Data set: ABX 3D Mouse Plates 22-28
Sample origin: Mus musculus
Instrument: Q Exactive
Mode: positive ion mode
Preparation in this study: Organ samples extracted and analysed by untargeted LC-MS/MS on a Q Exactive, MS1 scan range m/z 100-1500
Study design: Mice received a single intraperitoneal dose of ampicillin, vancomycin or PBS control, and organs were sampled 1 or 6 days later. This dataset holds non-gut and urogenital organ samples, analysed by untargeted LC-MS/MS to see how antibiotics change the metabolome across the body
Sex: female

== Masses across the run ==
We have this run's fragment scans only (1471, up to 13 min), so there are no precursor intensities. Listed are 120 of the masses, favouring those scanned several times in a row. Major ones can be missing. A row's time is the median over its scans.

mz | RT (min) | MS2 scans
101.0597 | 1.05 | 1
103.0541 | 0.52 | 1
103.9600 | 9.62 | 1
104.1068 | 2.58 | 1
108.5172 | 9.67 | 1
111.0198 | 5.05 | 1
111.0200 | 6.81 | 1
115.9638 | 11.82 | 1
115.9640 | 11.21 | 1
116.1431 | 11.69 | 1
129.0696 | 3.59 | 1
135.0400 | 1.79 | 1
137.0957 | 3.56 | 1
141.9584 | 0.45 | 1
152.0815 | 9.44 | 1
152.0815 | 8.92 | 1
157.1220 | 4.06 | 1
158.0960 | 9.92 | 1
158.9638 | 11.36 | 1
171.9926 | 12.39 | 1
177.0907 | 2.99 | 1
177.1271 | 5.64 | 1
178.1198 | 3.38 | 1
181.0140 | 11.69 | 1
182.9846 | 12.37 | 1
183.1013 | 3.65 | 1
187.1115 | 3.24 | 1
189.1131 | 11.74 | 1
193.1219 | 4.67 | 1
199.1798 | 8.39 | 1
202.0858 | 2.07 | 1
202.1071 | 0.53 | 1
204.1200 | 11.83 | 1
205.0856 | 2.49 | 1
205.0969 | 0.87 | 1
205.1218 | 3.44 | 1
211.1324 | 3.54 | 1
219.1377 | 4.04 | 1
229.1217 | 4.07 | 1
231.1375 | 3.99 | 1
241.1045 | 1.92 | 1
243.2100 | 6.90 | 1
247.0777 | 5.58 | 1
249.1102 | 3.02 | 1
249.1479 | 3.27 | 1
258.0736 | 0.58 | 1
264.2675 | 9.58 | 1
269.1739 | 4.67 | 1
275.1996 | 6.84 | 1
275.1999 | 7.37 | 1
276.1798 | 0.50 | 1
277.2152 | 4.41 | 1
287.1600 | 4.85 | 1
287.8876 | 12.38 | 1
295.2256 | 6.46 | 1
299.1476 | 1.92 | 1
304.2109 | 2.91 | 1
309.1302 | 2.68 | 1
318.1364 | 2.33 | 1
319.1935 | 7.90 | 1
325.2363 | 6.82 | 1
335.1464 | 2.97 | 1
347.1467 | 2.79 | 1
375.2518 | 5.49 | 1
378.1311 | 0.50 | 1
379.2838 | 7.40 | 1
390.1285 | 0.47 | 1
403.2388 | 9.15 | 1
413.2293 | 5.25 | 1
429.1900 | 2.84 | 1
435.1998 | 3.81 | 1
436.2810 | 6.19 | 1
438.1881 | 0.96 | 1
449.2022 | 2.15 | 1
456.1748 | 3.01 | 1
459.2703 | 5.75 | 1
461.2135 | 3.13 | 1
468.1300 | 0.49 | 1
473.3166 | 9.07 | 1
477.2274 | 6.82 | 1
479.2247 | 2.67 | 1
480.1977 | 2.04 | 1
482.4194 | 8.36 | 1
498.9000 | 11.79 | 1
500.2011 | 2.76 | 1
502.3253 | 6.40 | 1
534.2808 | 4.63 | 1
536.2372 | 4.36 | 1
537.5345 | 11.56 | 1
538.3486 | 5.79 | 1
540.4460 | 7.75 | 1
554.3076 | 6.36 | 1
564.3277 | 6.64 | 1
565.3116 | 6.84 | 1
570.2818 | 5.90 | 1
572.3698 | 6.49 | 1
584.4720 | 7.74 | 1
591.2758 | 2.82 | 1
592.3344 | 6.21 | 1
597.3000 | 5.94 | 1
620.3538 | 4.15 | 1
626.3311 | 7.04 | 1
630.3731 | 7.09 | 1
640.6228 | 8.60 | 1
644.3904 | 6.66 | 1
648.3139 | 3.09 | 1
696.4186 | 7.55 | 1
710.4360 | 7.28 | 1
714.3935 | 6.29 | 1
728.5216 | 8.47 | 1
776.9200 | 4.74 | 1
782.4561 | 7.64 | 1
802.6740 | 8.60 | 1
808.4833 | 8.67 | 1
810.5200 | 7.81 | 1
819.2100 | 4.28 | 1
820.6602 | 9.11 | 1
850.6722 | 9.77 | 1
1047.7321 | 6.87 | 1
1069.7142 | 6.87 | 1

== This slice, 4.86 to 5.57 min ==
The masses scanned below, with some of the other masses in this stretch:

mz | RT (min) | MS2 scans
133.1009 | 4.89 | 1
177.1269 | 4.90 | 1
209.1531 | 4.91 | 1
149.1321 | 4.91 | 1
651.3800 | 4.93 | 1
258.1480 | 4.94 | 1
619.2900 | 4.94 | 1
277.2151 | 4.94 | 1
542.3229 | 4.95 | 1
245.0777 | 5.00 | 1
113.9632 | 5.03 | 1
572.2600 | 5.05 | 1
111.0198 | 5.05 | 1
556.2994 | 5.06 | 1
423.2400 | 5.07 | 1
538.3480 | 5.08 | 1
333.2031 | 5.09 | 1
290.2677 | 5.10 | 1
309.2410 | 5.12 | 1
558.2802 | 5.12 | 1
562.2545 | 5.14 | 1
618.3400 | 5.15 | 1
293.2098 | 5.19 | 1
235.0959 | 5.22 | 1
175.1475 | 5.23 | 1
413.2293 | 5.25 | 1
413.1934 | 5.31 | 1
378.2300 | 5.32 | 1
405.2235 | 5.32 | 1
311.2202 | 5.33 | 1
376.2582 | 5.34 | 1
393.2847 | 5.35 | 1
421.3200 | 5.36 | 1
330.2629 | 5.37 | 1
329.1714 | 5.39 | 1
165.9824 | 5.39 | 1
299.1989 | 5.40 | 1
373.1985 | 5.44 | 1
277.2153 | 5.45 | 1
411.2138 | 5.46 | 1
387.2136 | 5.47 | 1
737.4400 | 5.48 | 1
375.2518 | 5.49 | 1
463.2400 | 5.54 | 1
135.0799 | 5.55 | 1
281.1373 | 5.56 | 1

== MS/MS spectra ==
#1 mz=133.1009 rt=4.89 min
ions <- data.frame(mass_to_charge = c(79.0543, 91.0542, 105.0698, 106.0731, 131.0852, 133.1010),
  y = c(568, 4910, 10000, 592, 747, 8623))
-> Composition C10H13+; not identified further. Estimated probability 1.00.
Annotated peaks: m/z 79.0543 C6H7+ (loss of C4H6) | m/z 91.0542 C7H7+ (loss of C3H6) | m/z 105.0698 C8H9+ (loss of C2H4) | m/z 133.1010 C10H13+ (precursor)

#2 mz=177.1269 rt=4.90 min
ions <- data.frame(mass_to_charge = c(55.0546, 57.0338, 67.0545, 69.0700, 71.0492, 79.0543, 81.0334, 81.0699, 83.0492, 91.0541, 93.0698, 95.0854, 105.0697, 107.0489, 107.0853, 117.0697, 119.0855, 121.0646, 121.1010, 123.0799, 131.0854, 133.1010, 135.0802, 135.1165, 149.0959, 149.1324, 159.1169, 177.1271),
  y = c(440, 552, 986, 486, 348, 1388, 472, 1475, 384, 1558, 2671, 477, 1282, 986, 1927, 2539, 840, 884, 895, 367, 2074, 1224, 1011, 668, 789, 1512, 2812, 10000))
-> Composition C12H17O+; not identified further. Estimated probability 1.00.
Annotated peaks: m/z 55.0546 C4H7+ | m/z 57.0338 C3H5O+ | m/z 67.0545 C5H7+ | m/z 69.0700 C5H9+ | m/z 71.0492 C4H7O+ | m/z 79.0543 C6H7+ (loss of C6H10O) | m/z 81.0334 C5H5O+ (loss of C7H12) | m/z 81.0699 C6H9+ (loss of C6H8O) | m/z 83.0492 C5H7O+ (loss of C7H10) | m/z 91.0541 C7H7+ (loss of C5H10O) | m/z 93.0698 C7H9+ (loss of C5H8O) | m/z 95.0854 C7H11+ (loss of C5H6O) | m/z 105.0697 C8H9+ (loss of C4H8O) | m/z 107.0489 C7H7O+ (loss of C5H10) | m/z 107.0853 C8H11+ (loss of C4H6O) | m/z 117.0697 C9H9+ (loss of C3H8O) | m/z 119.0855 C9H11+ (loss of C3H6O) | m/z 121.0646 C8H9O+ (loss of C4H8) | m/z 121.1010 C9H13+ (loss of C3H4O) | m/z 123.0799 C8H11O+ (loss of C4H6) | m/z 131.0854 C10H11+ (loss of C2H6O) | m/z 133.1010 C10H13+ (loss of C2H4O) | m/z 135.0802 C9H11O+ (loss of C3H6) | m/z 135.1165 C10H15+ (loss of C2H2O) | m/z 149.0959 C10H13O+ (loss of C2H4) | m/z 149.1324 C11H17+ (loss of CO) | m/z 159.1169 C12H15+ (loss of H2O) | m/z 177.1271 C12H17O+ (precursor)

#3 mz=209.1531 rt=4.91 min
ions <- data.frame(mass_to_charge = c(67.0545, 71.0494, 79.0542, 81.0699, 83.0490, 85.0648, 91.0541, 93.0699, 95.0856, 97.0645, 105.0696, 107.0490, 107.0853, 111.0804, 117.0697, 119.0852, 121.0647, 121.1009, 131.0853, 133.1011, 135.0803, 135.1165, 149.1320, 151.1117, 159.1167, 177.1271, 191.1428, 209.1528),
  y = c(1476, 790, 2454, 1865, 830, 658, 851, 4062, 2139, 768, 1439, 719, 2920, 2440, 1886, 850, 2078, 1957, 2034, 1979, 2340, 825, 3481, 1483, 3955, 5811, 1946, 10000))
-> Composition C13H21O2+; not identified further. Estimated probability 1.00.
Annotated peaks: m/z 67.0545 C5H7+ | m/z 71.0494 C4H7O+ | m/z 79.0542 C6H7+ | m/z 81.0699 C6H9+ | m/z 83.0490 C5H7O+ | m/z 85.0648 C5H9O+ | m/z 91.0541 C7H7+ | m/z 93.0699 C7H9+ | m/z 95.0856 C7H11+ | m/z 97.0645 C6H9O+ | m/z 105.0696 C8H9+ | m/z 107.0490 C7H7O+ | m/z 107.0853 C8H11+ | m/z 111.0804 C7H11O+ (loss of C6H10O) | m/z 119.0852 C9H11+ (loss of C4H10O2) | m/z 121.0647 C8H9O+ (loss of C5H12O) | m/z 121.1009 C9H13+ (loss of C4H8O2) | m/z 131.0853 C10H11+ | m/z 133.1011 C10H13+ (loss of C3H8O2) | m/z 135.0803 C9H11O+ (loss of C4H10O) | m/z 135.1165 C10H15+ (loss of C3H6O2) | m/z 149.1320 C11H17+ (loss of C2H4O2) | m/z 151.1117 C10H15O+ (loss of C3H6O) | m/z 159.1167 C12H15+ | m/z 177.1271 C12H17O+ (loss of CH4O) | m/z 191.1428 C13H19O+ (loss of H2O) | m/z 209.1528 C13H21O2+ (precursor)

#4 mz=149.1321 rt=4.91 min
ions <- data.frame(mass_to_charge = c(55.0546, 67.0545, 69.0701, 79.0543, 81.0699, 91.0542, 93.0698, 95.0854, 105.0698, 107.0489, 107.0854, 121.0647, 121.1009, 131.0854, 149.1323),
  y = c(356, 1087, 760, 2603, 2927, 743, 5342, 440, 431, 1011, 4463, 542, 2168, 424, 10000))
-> Composition C11H17+; not identified further. Estimated probability 1.00.
Annotated peaks: m/z 55.0546 C4H7+ (loss of C7H10) | m/z 67.0545 C5H7+ (loss of C6H10) | m/z 69.0701 C5H9+ (loss of C6H8) | m/z 79.0543 C6H7+ (loss of C5H10) | m/z 81.0699 C6H9+ (loss of C5H8) | m/z 91.0542 C7H7+ (loss of C4H10) | m/z 93.0698 C7H9+ (loss of C4H8) | m/z 95.0854 C7H11+ (loss of C4H6) | m/z 105.0698 C8H9+ (loss of C3H8) | m/z 107.0854 C8H11+ (loss of C3H6) | m/z 121.1009 C9H13+ (loss of C2H4) | m/z 149.1323 C11H17+ (precursor)

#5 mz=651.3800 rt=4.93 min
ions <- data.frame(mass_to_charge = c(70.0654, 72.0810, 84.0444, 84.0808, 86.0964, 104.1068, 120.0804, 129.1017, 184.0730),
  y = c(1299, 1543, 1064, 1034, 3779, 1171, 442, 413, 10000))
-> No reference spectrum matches. No formula scored well. Low-mass fragments fit 104.1068 C5H14NO+, 86.0964 C5H12N+, 84.0808 C5H10N+, 84.0444 C4H6NO+, 72.0810 C4H10N+, 70.0654 C4H8N+.

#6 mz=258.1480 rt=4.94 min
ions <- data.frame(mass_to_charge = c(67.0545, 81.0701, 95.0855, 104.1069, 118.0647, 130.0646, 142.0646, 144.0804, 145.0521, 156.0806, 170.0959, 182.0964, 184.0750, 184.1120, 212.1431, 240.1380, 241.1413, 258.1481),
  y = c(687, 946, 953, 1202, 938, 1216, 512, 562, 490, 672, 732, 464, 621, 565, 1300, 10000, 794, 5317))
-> Ion C16H20NO2+, likely [M+H]+ of C16H19NO2; structure open. Estimated probability 0.82.
Annotated peaks: m/z 67.0545 C5H7+ | m/z 81.0701 C6H9+ | m/z 95.0855 C7H11+ | m/z 104.1069 C5H14NO+ | m/z 118.0647 C8H8N+ | m/z 130.0646 C9H8N+ | m/z 142.0646 C10H8N+ | m/z 144.0804 C10H10N+ | m/z 156.0806 C11H10N+ | m/z 170.0959 C12H12N+ (loss of C4H8O2) | m/z 182.0964 C13H12N+ (loss of C3H8O2) | m/z 184.0750 C12H10NO+ (loss of C4H10O) | m/z 184.1120 C13H14N+ (loss of C3H6O2) | m/z 212.1431 C15H18N+ (loss of CH2O2) | m/z 240.1380 C16H18NO+ (loss of H2O) | m/z 258.1481 C16H20NO2+ (precursor)

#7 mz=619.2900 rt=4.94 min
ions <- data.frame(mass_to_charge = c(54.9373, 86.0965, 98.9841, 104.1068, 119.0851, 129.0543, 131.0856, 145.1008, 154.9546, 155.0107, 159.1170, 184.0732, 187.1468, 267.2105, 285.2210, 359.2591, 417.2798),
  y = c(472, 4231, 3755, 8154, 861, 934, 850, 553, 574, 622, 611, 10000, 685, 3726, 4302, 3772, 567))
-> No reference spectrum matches. No formula scored well. Low-mass fragments fit 159.1170 C12H15+, 145.1008 C11H13+, 131.0856 C10H11+, 129.0543 C6H9O3+, 119.0851 C9H11+, 104.1068 C5H14NO+, 86.0965 C5H12N+.

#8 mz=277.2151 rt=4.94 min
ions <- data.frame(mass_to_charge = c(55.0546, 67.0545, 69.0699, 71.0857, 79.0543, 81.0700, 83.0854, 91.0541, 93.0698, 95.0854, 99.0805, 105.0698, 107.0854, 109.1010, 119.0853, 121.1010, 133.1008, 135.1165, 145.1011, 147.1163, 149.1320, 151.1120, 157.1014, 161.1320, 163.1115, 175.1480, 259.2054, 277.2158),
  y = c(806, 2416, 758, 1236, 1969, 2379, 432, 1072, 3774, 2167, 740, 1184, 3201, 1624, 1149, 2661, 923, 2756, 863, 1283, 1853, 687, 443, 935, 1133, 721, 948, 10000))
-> Composition C18H29O2+; not identified further. Estimated probability 1.00.
Annotated peaks: m/z 55.0546 C4H7+ | m/z 67.0545 C5H7+ | m/z 69.0699 C5H9+ | m/z 71.0857 C5H11+ | m/z 79.0543 C6H7+ | m/z 81.0700 C6H9+ | m/z 83.0854 C6H11+ | m/z 91.0541 C7H7+ | m/z 93.0698 C7H9+ | m/z 95.0854 C7H11+ | m/z 99.0805 C6H11O+ | m/z 105.0698 C8H9+ | m/z 107.0854 C8H11+ | m/z 109.1010 C8H13+ | m/z 119.0853 C9H11+ | m/z 121.1010 C9H13+ | m/z 133.1008 C10H13+ | m/z 135.1165 C10H15+ | m/z 145.1011 C11H13+ | m/z 147.1163 C11H15+ | m/z 149.1320 C11H17+ | m/z 151.1120 C10H15O+ | m/z 161.1320 C12H17+ | m/z 163.1115 C11H15O+ | m/z 175.1480 C13H19+ | m/z 259.2054 C18H27O+ (loss of H2O) | m/z 277.2158 C18H29O2+ (precursor)

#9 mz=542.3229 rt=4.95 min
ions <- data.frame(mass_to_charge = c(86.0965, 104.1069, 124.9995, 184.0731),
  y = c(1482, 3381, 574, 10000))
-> lysophosphatidylcholine; LPC 20:5; C28H48NO7P; [M+H]+.
Annotated peaks: m/z 86.0965 C5H12N+ | m/z 104.1069 C5H14NO+ | m/z 124.9995 C2H6O4P+ | m/z 184.0731 C5H15NO4P+

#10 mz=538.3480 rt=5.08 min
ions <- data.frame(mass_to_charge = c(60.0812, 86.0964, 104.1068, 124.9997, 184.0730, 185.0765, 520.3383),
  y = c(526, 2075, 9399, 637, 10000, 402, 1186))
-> [M+H]+ of LPC 18:1;O, C26H52NO8P. Estimated probability 0.91.
Annotated peaks: m/z 60.0812 C3H10N+ | m/z 86.0964 C5H12N+ | m/z 104.1068 C5H14NO+ | m/z 124.9997 C2H6O4P+ | m/z 184.0730 C5H15NO4P+ | m/z 520.3383 C26H51NO7P+ (loss of H2O)

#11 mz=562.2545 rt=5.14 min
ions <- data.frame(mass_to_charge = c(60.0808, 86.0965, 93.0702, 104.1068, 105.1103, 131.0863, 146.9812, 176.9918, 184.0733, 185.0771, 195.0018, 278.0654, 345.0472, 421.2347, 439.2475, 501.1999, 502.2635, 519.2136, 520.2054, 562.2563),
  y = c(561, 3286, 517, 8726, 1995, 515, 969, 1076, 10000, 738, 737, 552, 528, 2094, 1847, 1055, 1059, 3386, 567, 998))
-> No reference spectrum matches. No formula scored well. Mass differences fit C2H8NO4P to 421.2347. Low-mass fragments fit 104.1068 C5H14NO+, 93.0702 C7H9+, 86.0965 C5H12N+, 60.0808 C3H10N+.

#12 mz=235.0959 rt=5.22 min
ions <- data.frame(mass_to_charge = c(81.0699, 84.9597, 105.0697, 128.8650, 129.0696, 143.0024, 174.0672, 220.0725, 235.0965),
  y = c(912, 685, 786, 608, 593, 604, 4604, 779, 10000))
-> Composition C13H15O4+; not identified further. Estimated probability 0.97.
Chance of each structure for C13H14O4 [M+H]+: 3,5-dimethoxy-2-methylnaphthalene-1,4-diol, COc1c(C)c(O)c2cccc(OC)c2c1O, p=11% | Nectriapyrone B, COc1cc2c(C)c(C)oc(=O)c2c(O)c1C, p=6% | not listed, p=83%
Annotated peaks: m/z 81.0699 C6H9+ | m/z 105.0697 C8H9+ | m/z 129.0696 C10H9+ | m/z 174.0672 C11H10O2+• | m/z 220.0725 C12H12O4+• | m/z 235.0965 C13H15O4+ (precursor)

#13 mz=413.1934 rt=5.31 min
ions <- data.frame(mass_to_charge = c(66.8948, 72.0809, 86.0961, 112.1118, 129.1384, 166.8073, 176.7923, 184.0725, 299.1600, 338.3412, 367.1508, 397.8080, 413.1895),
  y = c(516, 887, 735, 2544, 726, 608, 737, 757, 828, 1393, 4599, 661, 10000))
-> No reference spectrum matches. No formula scored well. Mass differences fit C2H6O to 367.1508. Low-mass fragments fit 129.1384 C7H17N2+, 112.1118 C7H14N+, 86.0961 C5H12N+, 72.0809 C4H10N+.

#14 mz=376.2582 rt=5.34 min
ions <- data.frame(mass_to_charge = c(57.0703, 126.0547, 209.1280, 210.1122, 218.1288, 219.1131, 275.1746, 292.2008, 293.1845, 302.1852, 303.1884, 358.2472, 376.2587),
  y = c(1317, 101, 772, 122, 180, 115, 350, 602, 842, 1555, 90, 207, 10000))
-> Composition C21H34N3O3+; not identified further. Estimated probability 0.97.
Annotated peaks: m/z 57.0703 C4H9+ | m/z 126.0547 C6H8NO2+ | m/z 209.1280 C11H17N2O2+ | m/z 210.1122 C11H16NO3+ | m/z 218.1288 C12H16N3O+ | m/z 219.1131 C12H15N2O2+ | m/z 275.1746 C16H23N2O2+ | m/z 292.2008 C16H26N3O2+ (loss of C5H8O) | m/z 293.1845 C16H25N2O3+ (loss of C5H9N) | m/z 302.1852 C17H24N3O2+ (loss of C4H10O) | m/z 358.2472 C21H32N3O2+ (loss of H2O) | m/z 376.2587 C21H34N3O3+ (precursor)

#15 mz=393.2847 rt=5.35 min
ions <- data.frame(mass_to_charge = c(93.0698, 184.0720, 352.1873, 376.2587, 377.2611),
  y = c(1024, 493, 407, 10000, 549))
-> Ion formula probably C21H37N4O3+. Estimated probability 0.68.
Chance of each structure for C21H33N3O3 [M+NH4]+: CC(C)(C)C(=O)Nc1cc(NC(=O)C(C)(C)C)cc(NC(=O)C(C)(C)C)c1, p=21% | not listed, p=79%
Annotated peaks: m/z 93.0698 C7H9+ | m/z 376.2587 C21H34N3O3+ (loss of NH3)

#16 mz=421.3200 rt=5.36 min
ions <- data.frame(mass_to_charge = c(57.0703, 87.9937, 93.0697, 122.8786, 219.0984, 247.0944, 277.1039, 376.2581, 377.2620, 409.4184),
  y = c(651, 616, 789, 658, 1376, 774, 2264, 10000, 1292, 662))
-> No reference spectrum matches. No formula scored well. Low-mass fragments fit 93.0697 C7H9+, 57.0703 C4H9+.

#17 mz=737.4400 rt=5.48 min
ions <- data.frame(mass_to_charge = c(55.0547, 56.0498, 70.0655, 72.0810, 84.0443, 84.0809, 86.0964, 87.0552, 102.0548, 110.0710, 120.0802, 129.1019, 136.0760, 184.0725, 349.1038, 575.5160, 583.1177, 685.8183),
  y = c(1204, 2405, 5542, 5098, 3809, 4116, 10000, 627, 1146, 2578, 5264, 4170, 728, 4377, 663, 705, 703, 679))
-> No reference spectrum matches. No formula scored well. Low-mass fragments fit 136.0760 C8H10NO+, 129.1019 C6H13N2O+, 120.0802 C8H10N+, 110.0710 C5H8N3+, 102.0548 C4H8NO2+, 87.0552 C3H7N2O+, 86.0964 C5H12N+, 84.0809 C5H10N+, 84.0443 C4H6NO+, 72.0810 C4H10N+, 70.0655 C4H8N+, 56.0498 C3H6N+, 55.0547 C4H7+.

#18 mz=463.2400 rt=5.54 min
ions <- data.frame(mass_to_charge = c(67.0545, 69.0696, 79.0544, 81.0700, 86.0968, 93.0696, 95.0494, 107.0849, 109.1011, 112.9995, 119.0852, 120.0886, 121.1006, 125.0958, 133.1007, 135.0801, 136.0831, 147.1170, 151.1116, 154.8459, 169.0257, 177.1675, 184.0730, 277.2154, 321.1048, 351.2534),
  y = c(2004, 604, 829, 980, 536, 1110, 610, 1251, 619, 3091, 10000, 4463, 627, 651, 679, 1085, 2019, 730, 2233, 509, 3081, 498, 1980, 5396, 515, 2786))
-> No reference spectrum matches. No formula scored well. Low-mass fragments fit 151.1116 C10H15O+, 147.1170 C11H15+, 135.0801 C9H11O+, 133.1007 C10H13+, 125.0958 C8H13O+, 121.1006 C9H13+, 119.0852 C9H11+, 109.1011 C8H13+, 107.0849 C8H11+, 95.0494 C6H7O+, 93.0696 C7H9+, 86.0968 C5H12N+, 81.0700 C6H9+, 79.0544 C6H7+, 69.0696 C5H9+, 67.0545 C5H7+.

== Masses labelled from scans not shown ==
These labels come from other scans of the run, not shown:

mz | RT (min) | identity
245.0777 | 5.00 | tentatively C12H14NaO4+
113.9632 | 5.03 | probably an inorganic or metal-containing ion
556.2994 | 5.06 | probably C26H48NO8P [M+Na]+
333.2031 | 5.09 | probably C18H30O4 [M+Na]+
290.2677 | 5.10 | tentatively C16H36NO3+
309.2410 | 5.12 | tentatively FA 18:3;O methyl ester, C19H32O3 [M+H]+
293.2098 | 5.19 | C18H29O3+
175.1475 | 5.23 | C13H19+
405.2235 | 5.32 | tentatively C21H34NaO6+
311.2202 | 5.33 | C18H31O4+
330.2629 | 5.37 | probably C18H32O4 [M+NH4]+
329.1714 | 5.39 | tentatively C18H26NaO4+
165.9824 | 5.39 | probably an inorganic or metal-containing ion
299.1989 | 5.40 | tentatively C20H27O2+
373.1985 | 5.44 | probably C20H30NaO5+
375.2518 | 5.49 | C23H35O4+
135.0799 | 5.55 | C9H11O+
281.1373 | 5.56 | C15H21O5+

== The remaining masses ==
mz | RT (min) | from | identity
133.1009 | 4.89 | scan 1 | C10H13+
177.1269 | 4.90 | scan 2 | C12H17O+
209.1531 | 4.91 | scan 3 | C13H21O2+
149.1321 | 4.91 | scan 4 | C11H17+
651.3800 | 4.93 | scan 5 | unlabelled
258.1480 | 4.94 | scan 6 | probably C16H19NO2 [M+H]+
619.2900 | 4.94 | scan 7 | unlabelled
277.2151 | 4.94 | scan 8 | C18H29O2+
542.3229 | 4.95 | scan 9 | LPC 20:5, C28H48NO7P [M+H]+
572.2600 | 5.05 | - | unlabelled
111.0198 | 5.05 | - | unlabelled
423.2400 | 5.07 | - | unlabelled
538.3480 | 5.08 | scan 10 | LPC 18:1;O, C26H52NO8P [M+H]+
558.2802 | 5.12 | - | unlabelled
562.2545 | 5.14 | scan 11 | unlabelled
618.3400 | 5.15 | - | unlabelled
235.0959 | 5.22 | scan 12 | C13H15O4+
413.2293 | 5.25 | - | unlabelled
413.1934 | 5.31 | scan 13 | unlabelled
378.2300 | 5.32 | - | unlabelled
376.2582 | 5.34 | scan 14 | C21H34N3O3+
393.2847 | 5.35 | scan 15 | tentatively C21H37N4O3+
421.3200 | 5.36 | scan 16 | unlabelled
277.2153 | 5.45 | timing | probably [M+H-2H2O]+ of the molecule that gives 330.2629 (C18H32O4)
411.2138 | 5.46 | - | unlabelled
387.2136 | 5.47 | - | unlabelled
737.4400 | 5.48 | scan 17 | unlabelled
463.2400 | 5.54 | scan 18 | unlabelled

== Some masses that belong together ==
- At 5.37 min, 2 masses probably come from one molecule, C18H32O4: 330.2629 [M+NH4]+ and 277.2153 [M+H-2H2O]+.